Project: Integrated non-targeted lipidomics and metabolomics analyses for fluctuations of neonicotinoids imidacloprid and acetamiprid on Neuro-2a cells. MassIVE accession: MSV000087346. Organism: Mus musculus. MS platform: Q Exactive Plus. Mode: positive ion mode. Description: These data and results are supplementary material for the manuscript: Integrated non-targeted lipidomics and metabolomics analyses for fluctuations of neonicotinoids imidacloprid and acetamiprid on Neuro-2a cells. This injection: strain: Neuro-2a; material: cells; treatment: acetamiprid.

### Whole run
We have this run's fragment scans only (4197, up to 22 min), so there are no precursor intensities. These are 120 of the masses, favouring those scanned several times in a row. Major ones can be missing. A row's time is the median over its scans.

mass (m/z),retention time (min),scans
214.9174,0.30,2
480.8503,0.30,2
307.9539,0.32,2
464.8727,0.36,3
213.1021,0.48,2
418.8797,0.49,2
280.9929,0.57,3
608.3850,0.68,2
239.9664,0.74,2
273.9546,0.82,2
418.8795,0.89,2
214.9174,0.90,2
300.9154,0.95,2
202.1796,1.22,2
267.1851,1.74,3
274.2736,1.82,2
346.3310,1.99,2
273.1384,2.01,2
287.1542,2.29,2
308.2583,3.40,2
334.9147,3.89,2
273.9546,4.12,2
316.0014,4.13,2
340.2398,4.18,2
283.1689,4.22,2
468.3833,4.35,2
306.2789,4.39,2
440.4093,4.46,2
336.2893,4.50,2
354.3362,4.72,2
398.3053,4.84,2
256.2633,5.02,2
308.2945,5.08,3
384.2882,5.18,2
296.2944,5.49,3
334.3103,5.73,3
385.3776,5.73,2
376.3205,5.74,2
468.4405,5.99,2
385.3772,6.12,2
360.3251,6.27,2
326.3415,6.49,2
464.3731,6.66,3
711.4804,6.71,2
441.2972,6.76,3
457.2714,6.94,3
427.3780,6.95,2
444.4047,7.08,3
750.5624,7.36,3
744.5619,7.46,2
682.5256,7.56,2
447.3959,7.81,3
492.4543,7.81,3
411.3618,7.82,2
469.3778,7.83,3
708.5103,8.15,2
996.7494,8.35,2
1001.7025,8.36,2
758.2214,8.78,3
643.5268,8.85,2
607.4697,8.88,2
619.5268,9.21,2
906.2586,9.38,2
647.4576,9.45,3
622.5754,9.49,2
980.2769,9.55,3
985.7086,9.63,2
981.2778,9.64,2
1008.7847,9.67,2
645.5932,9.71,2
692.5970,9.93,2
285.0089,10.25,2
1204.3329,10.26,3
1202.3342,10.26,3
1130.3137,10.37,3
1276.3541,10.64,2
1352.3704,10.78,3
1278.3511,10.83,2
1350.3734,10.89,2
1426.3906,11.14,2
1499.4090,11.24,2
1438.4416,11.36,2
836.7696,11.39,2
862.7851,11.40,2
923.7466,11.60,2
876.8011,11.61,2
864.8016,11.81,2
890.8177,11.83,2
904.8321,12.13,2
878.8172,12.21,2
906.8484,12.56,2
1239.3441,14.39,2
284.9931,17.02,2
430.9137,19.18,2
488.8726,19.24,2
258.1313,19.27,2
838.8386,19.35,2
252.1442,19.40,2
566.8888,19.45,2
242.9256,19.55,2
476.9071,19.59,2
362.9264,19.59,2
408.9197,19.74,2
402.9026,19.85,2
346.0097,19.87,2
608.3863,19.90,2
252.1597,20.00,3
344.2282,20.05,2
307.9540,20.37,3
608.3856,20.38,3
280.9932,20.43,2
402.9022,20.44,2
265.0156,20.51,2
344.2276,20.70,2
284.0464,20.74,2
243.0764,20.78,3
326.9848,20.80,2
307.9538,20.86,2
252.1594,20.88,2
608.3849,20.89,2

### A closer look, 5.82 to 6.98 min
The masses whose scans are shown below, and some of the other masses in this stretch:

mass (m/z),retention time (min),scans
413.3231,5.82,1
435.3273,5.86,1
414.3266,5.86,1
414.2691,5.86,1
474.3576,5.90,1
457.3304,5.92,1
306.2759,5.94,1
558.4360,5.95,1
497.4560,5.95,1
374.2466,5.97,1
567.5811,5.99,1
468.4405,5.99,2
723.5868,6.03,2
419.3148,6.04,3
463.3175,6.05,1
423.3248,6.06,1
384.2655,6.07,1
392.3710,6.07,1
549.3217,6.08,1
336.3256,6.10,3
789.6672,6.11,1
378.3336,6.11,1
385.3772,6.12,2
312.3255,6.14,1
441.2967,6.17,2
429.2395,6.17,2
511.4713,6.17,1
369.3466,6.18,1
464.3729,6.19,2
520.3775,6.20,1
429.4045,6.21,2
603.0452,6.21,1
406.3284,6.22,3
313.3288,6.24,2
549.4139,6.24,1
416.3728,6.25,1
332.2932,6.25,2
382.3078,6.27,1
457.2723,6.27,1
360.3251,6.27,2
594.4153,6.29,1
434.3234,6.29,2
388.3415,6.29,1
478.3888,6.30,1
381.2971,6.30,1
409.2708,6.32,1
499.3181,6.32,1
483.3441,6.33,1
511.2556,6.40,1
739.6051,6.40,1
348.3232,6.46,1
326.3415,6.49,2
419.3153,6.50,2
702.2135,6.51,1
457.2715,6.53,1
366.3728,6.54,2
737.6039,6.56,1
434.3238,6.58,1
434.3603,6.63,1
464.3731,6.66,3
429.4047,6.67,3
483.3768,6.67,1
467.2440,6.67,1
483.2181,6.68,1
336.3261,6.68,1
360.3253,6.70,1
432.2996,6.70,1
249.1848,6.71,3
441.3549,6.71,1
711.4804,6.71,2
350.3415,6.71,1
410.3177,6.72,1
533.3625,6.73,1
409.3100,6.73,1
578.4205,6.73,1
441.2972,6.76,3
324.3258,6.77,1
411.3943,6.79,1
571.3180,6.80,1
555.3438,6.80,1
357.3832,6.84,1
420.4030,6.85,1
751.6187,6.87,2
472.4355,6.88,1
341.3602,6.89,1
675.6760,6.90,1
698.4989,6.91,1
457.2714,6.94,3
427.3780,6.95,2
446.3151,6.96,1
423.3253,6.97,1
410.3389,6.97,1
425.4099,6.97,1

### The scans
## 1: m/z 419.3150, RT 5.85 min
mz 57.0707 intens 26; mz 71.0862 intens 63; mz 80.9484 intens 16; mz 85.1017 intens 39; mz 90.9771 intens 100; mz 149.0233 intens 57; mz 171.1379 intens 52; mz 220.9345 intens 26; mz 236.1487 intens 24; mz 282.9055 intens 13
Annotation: C26H43O4+; most likely C26H42O4 as [M+H]+. No structure assigned. Confidence 0.89.
Assigned peaks: 57.0707 C4H9+; 71.0862 C5H11+; 85.1017 C6H13+; 149.0233 C8H5O3+; 171.1379 C10H19O2+
Chance of each structure for C26H42O4 [M+H]+: 0.13 Maxacalcitol, C=C1C(=CC=C2CCCC3(C)C2CCC3C(C)OCCC(C)(C)O)CC(O)CC1O; 0.11 Diisononyl phthalate, CC(C)CCCCCCOC(=O)c1ccccc1C(=O)OCCCCCCC(C)C; 0.05 Bis(3,5,5-trimethylhexyl) phthalate, CC(CCOC(=O)c1ccccc1C(=O)OCCC(C)CC(C)(C)C)CC(C)(C)C; 0.03 Octyl decyl phthalate, CCCCCCCCCCOC(=O)c1ccccc1C(=O)OCCCCCCCC; 0.03 2-(16-methylheptadecoxycarbonyl)benzoic acid, CC(C)CCCCCCCCCCCCCCCOC(=O)c1ccccc1C(=O)O; 0.65 none of these

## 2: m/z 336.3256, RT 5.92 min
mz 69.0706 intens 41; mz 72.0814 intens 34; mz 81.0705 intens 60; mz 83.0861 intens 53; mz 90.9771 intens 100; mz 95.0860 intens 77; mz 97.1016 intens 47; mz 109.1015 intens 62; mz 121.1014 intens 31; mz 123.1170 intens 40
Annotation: Best ion formula, uncertain: C22H42NO+. Confidence 0.72.
Assigned peaks: 69.0706 C5H9+; 72.0814 C4H10N+; 81.0705 C6H9+; 83.0861 C6H11+; 95.0860 C7H11+; 97.1016 C7H13+; 109.1015 C8H13+; 121.1014 C9H13+

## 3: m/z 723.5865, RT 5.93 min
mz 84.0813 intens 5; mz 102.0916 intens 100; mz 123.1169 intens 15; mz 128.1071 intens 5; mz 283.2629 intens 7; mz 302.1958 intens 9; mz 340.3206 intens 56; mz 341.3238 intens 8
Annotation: Best ion formula, uncertain: C42H79N2O7+. Confidence 0.76.
Assigned peaks: 84.0813 C5H10N+; 102.0916 C5H12NO+; 128.1071 C7H14NO+; 283.2629 C18H35O2+; 302.1958 C15H28NO5+; 340.3206 C21H42NO2+

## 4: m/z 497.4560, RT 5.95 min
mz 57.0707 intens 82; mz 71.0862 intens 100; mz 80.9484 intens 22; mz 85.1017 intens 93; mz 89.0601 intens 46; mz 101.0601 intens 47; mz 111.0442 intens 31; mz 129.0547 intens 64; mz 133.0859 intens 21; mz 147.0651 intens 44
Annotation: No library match. No confident formula. Small ions: 129.0547 C6H9O3+, 111.0442 C6H7O2+, 101.0601 C5H9O2+, 89.0601 C4H9O2+, 85.1017 C6H13+, 71.0862 C5H11+, 57.0707 C4H9+. Possible markers: 89.0601 (polyethylene glycol unit).

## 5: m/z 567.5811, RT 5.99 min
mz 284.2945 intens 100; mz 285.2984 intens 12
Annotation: Best ion formula, uncertain: C36H75N2O2+. Confidence 0.77.
Assigned peaks: 284.2945 C18H38NO+

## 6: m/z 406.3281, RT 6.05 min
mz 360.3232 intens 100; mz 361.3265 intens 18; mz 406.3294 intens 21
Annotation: Best ion formula, uncertain: C23H45NNaO3+. This scan alone may not settle the call. Confidence 0.77.
Assigned peaks: 360.3232 C22H43NNaO+ loss of CH2O2; 406.3294 precursor
Chance of each structure for C23H45NO3 [M+Na]+: 0.19 Serinolamide A, CCCCCCCCCCCCCC=CCCC(=O)N(C)C(CO)COC; 0.81 none of these

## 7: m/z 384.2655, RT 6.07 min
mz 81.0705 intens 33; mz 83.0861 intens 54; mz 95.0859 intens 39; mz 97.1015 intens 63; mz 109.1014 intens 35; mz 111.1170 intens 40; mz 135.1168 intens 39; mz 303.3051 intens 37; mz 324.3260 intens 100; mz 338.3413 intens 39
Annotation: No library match. No confident formula. Small ions: 135.1168 C10H15+, 111.1170 C8H15+, 109.1014 C8H13+, 97.1015 C7H13+, 95.0859 C7H11+, 83.0861 C6H11+, 81.0705 C6H9+.

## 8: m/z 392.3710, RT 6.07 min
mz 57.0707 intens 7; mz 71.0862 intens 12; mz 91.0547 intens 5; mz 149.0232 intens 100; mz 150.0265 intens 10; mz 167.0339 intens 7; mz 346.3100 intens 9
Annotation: C22H50NO4+; most likely C22H46O4 as [M+NH4]+. No structure assigned.

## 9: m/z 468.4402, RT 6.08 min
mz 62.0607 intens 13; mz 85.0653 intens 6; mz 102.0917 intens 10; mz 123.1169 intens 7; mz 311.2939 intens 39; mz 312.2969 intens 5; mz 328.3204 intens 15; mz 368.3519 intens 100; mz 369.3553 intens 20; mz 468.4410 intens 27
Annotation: Likely CCCCCCCCCCCCCCCCCC(=O)OCCN1C(C)(C)CC(O)CC1(C)C or a close isomer (C29H57NO3, [M+H]+). Confidence 0.70.
Assigned peaks: 62.0607 C2H8NO+; 85.0653 C5H9O+; 102.0917 C5H12NO+; 311.2939 C20H39O2+; 328.3204 C20H42NO2+; 368.3519 C23H46NO2+; 468.4410 precursor

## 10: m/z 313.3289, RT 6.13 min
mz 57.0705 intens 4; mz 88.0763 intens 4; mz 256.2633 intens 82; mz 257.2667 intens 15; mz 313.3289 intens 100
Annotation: [M+H]+ of C20H41NO; a weak lead is N-ethyloctadecanamide, CCCCCCCCCCCCCCCCCC(=O)NCC or something close to it. What was isolated is the M+1 isotope of that ion. Confidence 0.51.

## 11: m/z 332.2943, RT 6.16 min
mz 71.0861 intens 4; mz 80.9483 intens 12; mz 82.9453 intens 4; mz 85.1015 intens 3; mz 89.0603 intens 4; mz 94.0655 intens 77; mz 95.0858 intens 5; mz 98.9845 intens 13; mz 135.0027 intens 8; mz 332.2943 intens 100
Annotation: C22H38NO+; most likely C22H37NO as [M+H]+. No structure assigned. Confidence 0.77.
Assigned peaks: 71.0861 C5H11+; 85.1015 C6H13+; 94.0655 C6H8N+; 95.0858 C7H11+; 332.2943 precursor
Chance of each structure for C22H37NO [M+H]+: 0.15 N-phenylhexadecanamide, CCCCCCCCCCCCCCCC(=O)Nc1ccccc1; 0.85 none of these

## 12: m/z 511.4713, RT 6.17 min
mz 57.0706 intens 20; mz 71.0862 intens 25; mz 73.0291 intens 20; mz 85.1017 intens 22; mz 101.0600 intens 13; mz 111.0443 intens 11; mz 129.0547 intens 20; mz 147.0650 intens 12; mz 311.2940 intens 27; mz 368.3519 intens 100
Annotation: Ion formula C32H63O4+; adduct and structure open. Confidence 0.96. Class: Fatty Acyls. This scan alone may not settle the call.
Assigned peaks: 57.0706 C4H9+; 71.0862 C5H11+; 73.0291 C3H5O2+; 85.1017 C6H13+; 101.0600 C5H9O2+; 111.0443 C6H7O2+; 129.0547 C6H9O3+; 147.0650 C6H11O4+; 311.2940 C20H39O2+

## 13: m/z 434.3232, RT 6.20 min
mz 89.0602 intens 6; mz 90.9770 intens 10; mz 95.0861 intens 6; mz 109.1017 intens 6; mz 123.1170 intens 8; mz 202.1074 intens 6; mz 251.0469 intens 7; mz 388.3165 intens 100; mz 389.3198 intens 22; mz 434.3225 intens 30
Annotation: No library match. No confident formula. Small ions: 109.1017 C8H13+, 95.0861 C7H11+, 89.0602 C4H9O2+.

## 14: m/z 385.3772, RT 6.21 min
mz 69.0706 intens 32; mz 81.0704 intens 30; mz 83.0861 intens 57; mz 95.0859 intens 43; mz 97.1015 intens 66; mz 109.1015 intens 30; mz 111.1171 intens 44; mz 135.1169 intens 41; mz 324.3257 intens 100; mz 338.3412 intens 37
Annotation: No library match. Ranked ion formulas (unconfirmed): C23H49N2O2+, score 0.22. Small ions: 135.1169 C10H15+, 111.1171 C8H15+, 109.1015 C8H13+, 97.1015 C7H13+, 95.0859 C7H11+, 83.0861 C6H11+, 81.0704 C6H9+, 69.0706 C5H9+.

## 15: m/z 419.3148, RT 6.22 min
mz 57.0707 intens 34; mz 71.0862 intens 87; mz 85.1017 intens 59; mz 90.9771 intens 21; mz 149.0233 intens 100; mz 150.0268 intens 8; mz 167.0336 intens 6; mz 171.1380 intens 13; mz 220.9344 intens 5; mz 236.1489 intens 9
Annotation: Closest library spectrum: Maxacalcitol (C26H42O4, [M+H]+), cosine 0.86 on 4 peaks; too weak to name it. Ranked ion formulas (unconfirmed): C26H43O4+, score 0.87. Assuming C26H43O4+: peaks explained: 171.1380 C10H19O2+, 167.0336 C8H7O4+, 149.0233 C8H5O3+, 85.1017 C6H13+, 71.0862 C5H11+, 57.0707 C4H9+.

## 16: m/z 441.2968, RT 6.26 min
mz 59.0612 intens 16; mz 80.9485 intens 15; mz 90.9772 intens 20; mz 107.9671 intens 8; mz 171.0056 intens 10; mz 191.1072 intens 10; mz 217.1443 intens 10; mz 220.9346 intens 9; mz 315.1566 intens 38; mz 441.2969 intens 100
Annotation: C26H42NaO4+; most likely C26H42O4 as [M+Na]+. No structure assigned. Confidence 0.76.
Assigned peaks: 191.1072 C12H15O2+; 217.1443 C11H21O4+; 315.1566 C17H24NaO4+; 441.2969 precursor
Chance of each structure for C26H42O4 [M+Na]+: 0.36 Diisononyl phthalate, CC(C)CCCCCCOC(=O)c1ccccc1C(=O)OCCCCCCC(C)C; 0.07 bis(3,4,4-trimethylhexyl) benzene-1,2-dicarboxylate, CCC(C)(C)C(C)CCOC(=O)c1ccccc1C(=O)OCCC(C)C(C)(C)CC; 0.06 CCCCC(C)CCCOC(=O)c1ccccc1C(=O)OCCCCCCC(C)C; 0.05 Bis(3,5,5-trimethylhexyl) phthalate, CC(CCOC(=O)c1ccccc1C(=O)OCCC(C)CC(C)(C)C)CC(C)(C)C; 0.46 none of these

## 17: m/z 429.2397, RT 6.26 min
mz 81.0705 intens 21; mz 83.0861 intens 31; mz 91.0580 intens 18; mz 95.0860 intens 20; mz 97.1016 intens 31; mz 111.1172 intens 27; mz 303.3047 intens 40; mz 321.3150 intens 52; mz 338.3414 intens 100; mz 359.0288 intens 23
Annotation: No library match. No confident formula. Small ions: 111.1172 C8H15+, 97.1016 C7H13+, 95.0860 C7H11+, 83.0861 C6H11+, 81.0705 C6H9+.

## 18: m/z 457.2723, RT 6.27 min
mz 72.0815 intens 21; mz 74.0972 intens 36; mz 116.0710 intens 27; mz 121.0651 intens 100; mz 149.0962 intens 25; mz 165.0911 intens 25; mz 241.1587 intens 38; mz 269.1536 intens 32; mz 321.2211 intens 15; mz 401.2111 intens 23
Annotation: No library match. Ranked ion formulas (unconfirmed): C23H41N2O5S+, score 0.60. The first would be C23H40N2O5S as [M+H]+. Assuming C23H41N2O5S+: peaks explained: 401.2111 C19H33N2O5S+, 321.2211 C15H33N2O3S+, 269.1536 C10H25N2O4S+, 241.1587 C17H21O+, 165.0911 C10H13O2+, 149.0962 C10H13O+, 121.0651 C8H9O+, 116.0710 C5H10NO2+, 74.0972 C4H12N+, 72.0815 C4H10N+. Losses from the precursor: C4H8 to 401.2111.

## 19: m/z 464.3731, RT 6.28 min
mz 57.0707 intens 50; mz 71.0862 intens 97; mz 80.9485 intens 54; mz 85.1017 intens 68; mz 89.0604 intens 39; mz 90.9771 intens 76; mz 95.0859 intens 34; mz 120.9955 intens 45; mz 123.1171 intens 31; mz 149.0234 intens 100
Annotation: Best ion formula, uncertain: C28H50NO4+. Confidence 0.56.
Assigned peaks: 57.0707 C4H9+; 71.0862 C5H11+; 85.1017 C6H13+; 95.0859 C7H11+; 149.0234 C8H5O3+

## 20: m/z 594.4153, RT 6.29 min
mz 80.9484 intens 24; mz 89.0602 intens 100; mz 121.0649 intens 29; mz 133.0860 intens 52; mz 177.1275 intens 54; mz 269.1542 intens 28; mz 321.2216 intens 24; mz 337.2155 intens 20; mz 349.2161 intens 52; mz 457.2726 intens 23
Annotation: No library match. No confident formula. Small ions: 121.0649 C8H9O+, 89.0602 C4H9O2+. Possible markers: 89.0602 (polyethylene glycol unit).

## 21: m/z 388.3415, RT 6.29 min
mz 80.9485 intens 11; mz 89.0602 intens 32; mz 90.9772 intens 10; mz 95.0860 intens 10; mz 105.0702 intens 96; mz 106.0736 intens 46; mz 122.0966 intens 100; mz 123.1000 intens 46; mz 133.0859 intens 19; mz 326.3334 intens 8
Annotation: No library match. No confident formula. Small ions: 122.0966 C8H12N+, 105.0702 C8H9+, 95.0860 C7H11+, 89.0602 C4H9O2+. Possible markers: 89.0602 (polyethylene glycol unit).

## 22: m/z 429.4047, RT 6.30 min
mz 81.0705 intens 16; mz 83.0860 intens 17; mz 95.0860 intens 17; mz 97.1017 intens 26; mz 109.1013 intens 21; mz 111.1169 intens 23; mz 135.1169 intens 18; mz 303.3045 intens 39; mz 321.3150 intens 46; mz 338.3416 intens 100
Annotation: Best ion formula, uncertain: C25H53N2O3+. This scan alone may not settle the call. Confidence 0.74.
Assigned peaks: 81.0705 C6H9+; 83.0860 C6H11+; 95.0860 C7H11+; 97.1017 C7H13+; 109.1013 C8H13+; 111.1169 C8H15+; 135.1169 C10H15+; 303.3045 C22H39+; 321.3150 C22H41O+; 338.3416 C22H44NO+ loss of C3H9NO2

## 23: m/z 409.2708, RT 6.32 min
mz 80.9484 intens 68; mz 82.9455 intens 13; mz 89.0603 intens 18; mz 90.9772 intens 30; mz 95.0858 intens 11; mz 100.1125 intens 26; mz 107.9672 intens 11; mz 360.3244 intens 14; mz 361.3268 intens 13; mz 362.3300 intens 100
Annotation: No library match. No confident formula. Small ions: 100.1125 C6H14N+, 95.0858 C7H11+, 89.0603 C4H9O2+. Possible markers: 89.0603 (polyethylene glycol unit).

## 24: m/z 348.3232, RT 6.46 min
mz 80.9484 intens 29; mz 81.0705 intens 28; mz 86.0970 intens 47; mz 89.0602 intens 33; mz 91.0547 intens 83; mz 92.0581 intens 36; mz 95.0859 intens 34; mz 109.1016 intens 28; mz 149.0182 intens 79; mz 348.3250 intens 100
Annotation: Ion formula C21H43NNaO+; adduct and structure open. This ion alone may not settle the call.

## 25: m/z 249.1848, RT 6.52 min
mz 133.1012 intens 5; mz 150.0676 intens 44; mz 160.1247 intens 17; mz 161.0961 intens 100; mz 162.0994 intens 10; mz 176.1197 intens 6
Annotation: C16H25O2+; most likely C16H24O2 as [M+H]+. No structure assigned. Confidence 0.86.
Assigned peaks: 133.1012 C10H13+; 150.0676 C9H10O2+•; 160.1247 C12H16+•; 161.0961 C11H13O+ loss of C5H12O

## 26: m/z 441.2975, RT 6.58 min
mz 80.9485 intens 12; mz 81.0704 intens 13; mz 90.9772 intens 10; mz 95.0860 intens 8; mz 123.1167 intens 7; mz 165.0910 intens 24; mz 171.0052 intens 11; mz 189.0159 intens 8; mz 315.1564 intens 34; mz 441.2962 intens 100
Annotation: [M+Na]+ of C26H42O4; a weak lead is Diisononyl phthalate, CC(C)CCCCCCOC(=O)c1ccccc1C(=O)OCCCCCCC(C)C or something close to it. Confidence 0.56. Class: Benzene and substituted derivatives.
Assigned peaks: 81.0704 C6H9+; 95.0860 C7H11+; 165.0910 C10H13O2+; 189.0159 C8H6NaO4+; 315.1564 C17H24NaO4+; 441.2962 precursor

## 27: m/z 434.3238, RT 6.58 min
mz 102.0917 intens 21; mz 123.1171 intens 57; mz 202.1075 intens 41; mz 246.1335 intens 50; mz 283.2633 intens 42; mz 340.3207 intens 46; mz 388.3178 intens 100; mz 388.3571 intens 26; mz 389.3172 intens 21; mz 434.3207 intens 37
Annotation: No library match. No confident formula. Small ions: 102.0917 C5H12NO+.

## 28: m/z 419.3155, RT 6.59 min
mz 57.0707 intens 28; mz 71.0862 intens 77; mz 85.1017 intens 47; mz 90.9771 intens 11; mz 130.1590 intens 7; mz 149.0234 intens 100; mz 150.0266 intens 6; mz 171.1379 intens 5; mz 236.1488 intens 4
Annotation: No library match. Ranked ion formulas (unconfirmed): C26H43O4+, score 0.87. The first would be C26H42O4 as [M+H]+. Assuming C26H43O4+: assigned ions: 171.1379 C10H19O2+, 149.0234 C8H5O3+, 85.1017 C6H13+, 71.0862 C5H11+, 57.0707 C4H9+.

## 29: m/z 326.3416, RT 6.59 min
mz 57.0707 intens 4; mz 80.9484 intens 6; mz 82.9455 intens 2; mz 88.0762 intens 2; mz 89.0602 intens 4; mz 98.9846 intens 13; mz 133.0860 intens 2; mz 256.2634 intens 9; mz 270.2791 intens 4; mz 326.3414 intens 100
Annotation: Best ion formula, uncertain: C21H44NO+. This scan alone may not settle the call.

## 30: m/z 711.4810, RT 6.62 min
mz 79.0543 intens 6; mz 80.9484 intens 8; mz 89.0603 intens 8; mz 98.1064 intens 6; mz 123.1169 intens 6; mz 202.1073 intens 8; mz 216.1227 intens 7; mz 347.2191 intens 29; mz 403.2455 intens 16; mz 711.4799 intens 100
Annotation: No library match. Ranked ion formulas (unconfirmed): C38H67N2O10+, score 0.10. Small ions: 89.0603 C4H9O2+, 79.0543 C6H7+. Possible markers: 89.0603 (polyethylene glycol unit).

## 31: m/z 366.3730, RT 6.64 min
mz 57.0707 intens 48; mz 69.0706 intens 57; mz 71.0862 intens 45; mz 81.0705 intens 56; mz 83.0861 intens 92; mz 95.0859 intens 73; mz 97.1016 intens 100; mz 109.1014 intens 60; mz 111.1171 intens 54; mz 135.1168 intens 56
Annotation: C24H48NO+; most likely C24H47NO as [M+H]+. No structure assigned. Confidence 0.93. Class: Fatty Acyls.
Assigned peaks: 57.0707 C4H9+; 69.0706 C5H9+; 71.0862 C5H11+; 81.0705 C6H9+; 83.0861 C6H11+; 95.0859 C7H11+; 97.1016 C7H13+; 109.1014 C8H13+; 111.1171 C8H15+; 135.1168 C10H15+

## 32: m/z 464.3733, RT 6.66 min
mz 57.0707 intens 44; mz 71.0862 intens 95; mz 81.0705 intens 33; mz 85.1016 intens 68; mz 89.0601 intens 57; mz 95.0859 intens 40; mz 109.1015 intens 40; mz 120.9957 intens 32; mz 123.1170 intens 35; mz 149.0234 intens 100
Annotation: Best ion formula, uncertain: C28H50NO4+. Confidence 0.56.
Assigned peaks: 57.0707 C4H9+; 71.0862 C5H11+; 81.0705 C6H9+; 85.1016 C6H13+; 95.0859 C7H11+; 109.1015 C8H13+; 149.0234 C8H5O3+

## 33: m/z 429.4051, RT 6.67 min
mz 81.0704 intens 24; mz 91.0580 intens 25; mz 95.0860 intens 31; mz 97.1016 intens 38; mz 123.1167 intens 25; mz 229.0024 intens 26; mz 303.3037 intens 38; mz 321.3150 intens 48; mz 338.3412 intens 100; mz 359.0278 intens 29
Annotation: Best ion formula, uncertain: C25H53N2O3+. This scan alone may not settle the call. Confidence 0.76.
Assigned peaks: 81.0704 C6H9+; 95.0860 C7H11+; 97.1016 C7H13+; 321.3150 C22H41O+; 338.3412 C22H44NO+ loss of C3H9NO2

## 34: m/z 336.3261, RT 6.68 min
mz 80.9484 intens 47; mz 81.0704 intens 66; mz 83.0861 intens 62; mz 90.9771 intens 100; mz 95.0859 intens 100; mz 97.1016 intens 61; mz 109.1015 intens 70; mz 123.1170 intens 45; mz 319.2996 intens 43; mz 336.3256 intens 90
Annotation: Best ion formula, uncertain: C22H42NO+. Confidence 0.72.
Assigned peaks: 81.0704 C6H9+; 83.0861 C6H11+; 95.0859 C7H11+; 97.1016 C7H13+; 109.1015 C8H13+; 319.2996 C22H39O+ loss of NH3; 336.3256 precursor

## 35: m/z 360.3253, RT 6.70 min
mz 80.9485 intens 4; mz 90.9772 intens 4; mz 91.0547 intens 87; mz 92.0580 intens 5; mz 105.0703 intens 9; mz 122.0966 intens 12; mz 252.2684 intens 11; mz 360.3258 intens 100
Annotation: C24H42NO+; most likely C24H41NO as [M+H]+. No structure assigned. Confidence 0.71.
Assigned peaks: 91.0547 C7H7+; 105.0703 C8H9+; 122.0966 C8H12N+; 252.2684 C17H34N+; 360.3258 precursor

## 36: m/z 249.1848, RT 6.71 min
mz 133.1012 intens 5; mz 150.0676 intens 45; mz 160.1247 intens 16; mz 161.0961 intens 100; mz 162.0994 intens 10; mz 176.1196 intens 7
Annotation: C16H25O2+; most likely C16H24O2 as [M+H]+. No structure assigned. Confidence 0.86.
Assigned peaks: 133.1012 C10H13+; 150.0676 C9H10O2+•; 160.1247 C12H16+•; 161.0961 C11H13O+ loss of C5H12O

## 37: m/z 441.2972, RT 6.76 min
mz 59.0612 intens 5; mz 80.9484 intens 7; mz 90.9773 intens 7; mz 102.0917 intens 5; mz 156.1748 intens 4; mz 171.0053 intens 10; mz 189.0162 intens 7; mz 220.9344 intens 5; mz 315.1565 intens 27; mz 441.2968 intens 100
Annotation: [M+Na]+ of C26H42O4; a weak lead is Diisononyl phthalate, CC(C)CCCCCCOC(=O)c1ccccc1C(=O)OCCCCCCC(C)C or something close to it. Confidence 0.56. Class: Benzene and substituted derivatives.
Assigned peaks: 189.0162 C8H6NaO4+; 315.1565 C17H24NaO4+; 441.2968 precursor
Chance of each structure for C26H42O4 [M+Na]+: 0.36 Diisononyl phthalate, CC(C)CCCCCCOC(=O)c1ccccc1C(=O)OCCCCCCC(C)C; 0.07 bis(4,6-dimethylheptyl) benzene-1,2-dicarboxylate, CC(C)CC(C)CCCOC(=O)c1ccccc1C(=O)OCCCC(C)CC(C)C; 0.05 Bis(3,5,5-trimethylhexyl) phthalate, CC(CCOC(=O)c1ccccc1C(=O)OCCC(C)CC(C)(C)C)CC(C)(C)C; 0.04 CCCCC(C)CCCOC(=O)c1ccccc1C(=O)OCCCCCCC(C)C; 0.48 none of these

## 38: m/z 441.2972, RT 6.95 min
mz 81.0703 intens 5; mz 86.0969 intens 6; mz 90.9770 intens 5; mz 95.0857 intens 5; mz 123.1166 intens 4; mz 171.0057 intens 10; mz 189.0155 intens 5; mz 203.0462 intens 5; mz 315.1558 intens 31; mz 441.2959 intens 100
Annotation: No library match. No confident formula. Small ions: 95.0857 C7H11+, 86.0969 C5H12N+, 81.0703 C6H9+. Possible markers: 86.0969 (leucine or isoleucine immonium).

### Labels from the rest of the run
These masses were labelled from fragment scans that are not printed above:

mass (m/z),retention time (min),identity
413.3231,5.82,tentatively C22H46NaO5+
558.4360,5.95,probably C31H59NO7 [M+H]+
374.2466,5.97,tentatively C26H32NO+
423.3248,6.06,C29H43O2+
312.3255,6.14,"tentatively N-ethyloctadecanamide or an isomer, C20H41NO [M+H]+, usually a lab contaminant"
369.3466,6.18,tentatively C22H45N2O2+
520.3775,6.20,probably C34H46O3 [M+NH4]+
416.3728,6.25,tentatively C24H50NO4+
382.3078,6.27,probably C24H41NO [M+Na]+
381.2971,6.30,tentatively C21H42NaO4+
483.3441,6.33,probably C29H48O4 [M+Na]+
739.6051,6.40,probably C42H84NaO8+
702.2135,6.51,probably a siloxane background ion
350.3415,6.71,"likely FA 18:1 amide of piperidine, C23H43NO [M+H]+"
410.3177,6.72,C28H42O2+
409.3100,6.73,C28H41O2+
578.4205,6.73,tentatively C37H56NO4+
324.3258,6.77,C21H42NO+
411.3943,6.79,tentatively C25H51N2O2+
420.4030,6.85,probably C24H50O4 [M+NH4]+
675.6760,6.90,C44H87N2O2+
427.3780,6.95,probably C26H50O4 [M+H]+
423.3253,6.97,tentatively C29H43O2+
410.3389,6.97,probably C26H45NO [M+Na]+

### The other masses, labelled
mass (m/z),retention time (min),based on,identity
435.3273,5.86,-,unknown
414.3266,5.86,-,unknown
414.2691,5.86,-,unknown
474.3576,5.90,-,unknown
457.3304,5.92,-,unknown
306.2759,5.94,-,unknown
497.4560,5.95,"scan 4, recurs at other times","unknown (perhaps background, or a peak's tail)"
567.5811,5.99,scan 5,tentatively C36H75N2O2+
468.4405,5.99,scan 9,"likely CCCCCCCCCCCCCCCCCC(=O)OCCN1C(C)(C)CC(O)CC1(C)C or an isomer, C29H57NO3 [M+H]+, usually a lab contaminant"
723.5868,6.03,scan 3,tentatively C42H79N2O7+
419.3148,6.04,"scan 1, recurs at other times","probably C26H42O4 [M+H]+ (perhaps background, or a peak's tail)"
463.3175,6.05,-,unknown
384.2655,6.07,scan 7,unknown
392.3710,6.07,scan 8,probably C22H46O4 [M+NH4]+
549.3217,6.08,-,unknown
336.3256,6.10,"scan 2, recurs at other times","tentatively C22H42NO+ (perhaps background, or a peak's tail)"
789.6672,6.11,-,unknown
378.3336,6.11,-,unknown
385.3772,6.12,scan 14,unknown
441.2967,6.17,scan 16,probably C26H42O4 [M+Na]+
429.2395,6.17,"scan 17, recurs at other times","unknown (perhaps background, or a peak's tail)"
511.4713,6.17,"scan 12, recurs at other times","probably C32H63O4+ (perhaps background, or a peak's tail)"
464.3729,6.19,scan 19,tentatively C28H50NO4+
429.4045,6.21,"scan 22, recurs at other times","tentatively C25H53N2O3+ (perhaps background, or a peak's tail)"
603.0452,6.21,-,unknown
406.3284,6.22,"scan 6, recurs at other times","tentatively C23H45NNaO3+ (perhaps background, or a peak's tail)"
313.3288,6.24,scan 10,perhaps an isotope peak of C20H42NO+
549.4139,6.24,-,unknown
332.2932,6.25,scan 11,probably C22H37NO [M+H]+
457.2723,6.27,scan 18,unknown
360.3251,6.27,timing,probably [M+H]+ of the molecule that gives 382.3078 (C24H41NO)
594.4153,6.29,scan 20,unknown
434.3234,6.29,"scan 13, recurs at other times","unknown (perhaps background, or a peak's tail)"
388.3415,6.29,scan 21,unknown
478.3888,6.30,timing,probably [M+NH4]+ of the molecule that gives 483.3441 (C29H48O4)
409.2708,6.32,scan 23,unknown
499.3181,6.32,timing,probably [M+K]+ of the molecule that gives 483.3441 (C29H48O4)
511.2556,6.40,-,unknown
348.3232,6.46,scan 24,probably C21H43NNaO+
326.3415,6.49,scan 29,tentatively C21H44NO+
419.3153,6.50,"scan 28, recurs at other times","unknown (perhaps background, or a peak's tail)"
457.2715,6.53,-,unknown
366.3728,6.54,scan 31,probably C24H47NO [M+H]+
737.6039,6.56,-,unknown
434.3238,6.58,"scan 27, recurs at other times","unknown (perhaps background, or a peak's tail)"
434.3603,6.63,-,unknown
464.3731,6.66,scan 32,tentatively C28H50NO4+
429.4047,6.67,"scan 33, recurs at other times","tentatively C25H53N2O3+ (perhaps background, or a peak's tail)"
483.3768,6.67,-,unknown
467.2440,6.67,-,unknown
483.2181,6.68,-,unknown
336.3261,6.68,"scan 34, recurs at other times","tentatively C22H42NO+ (perhaps background, or a peak's tail)"
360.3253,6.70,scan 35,probably C24H41NO [M+H]+
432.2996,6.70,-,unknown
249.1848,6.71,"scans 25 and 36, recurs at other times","probably C16H24O2 [M+H]+ (perhaps background, or a peak's tail)"
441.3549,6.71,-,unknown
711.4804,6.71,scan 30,unknown
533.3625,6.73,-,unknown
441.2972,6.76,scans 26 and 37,"tentatively Diisononyl phthalate or an isomer, C26H42O4 [M+Na]+, usually a lab contaminant"
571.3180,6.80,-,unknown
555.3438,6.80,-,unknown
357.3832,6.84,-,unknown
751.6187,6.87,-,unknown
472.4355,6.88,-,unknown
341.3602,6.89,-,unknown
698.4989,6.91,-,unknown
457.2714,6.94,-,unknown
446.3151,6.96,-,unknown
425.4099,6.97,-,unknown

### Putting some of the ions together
- At 6.27 min, 2 masses probably come from one molecule, C24H41NO: 382.3078 [M+Na]+ and 360.3251 [M+H]+.
- At 6.33 min, 3 masses probably come from one molecule, C29H48O4: 483.3441 [M+Na]+, 478.3888 [M+NH4]+ and 499.3181 [M+K]+.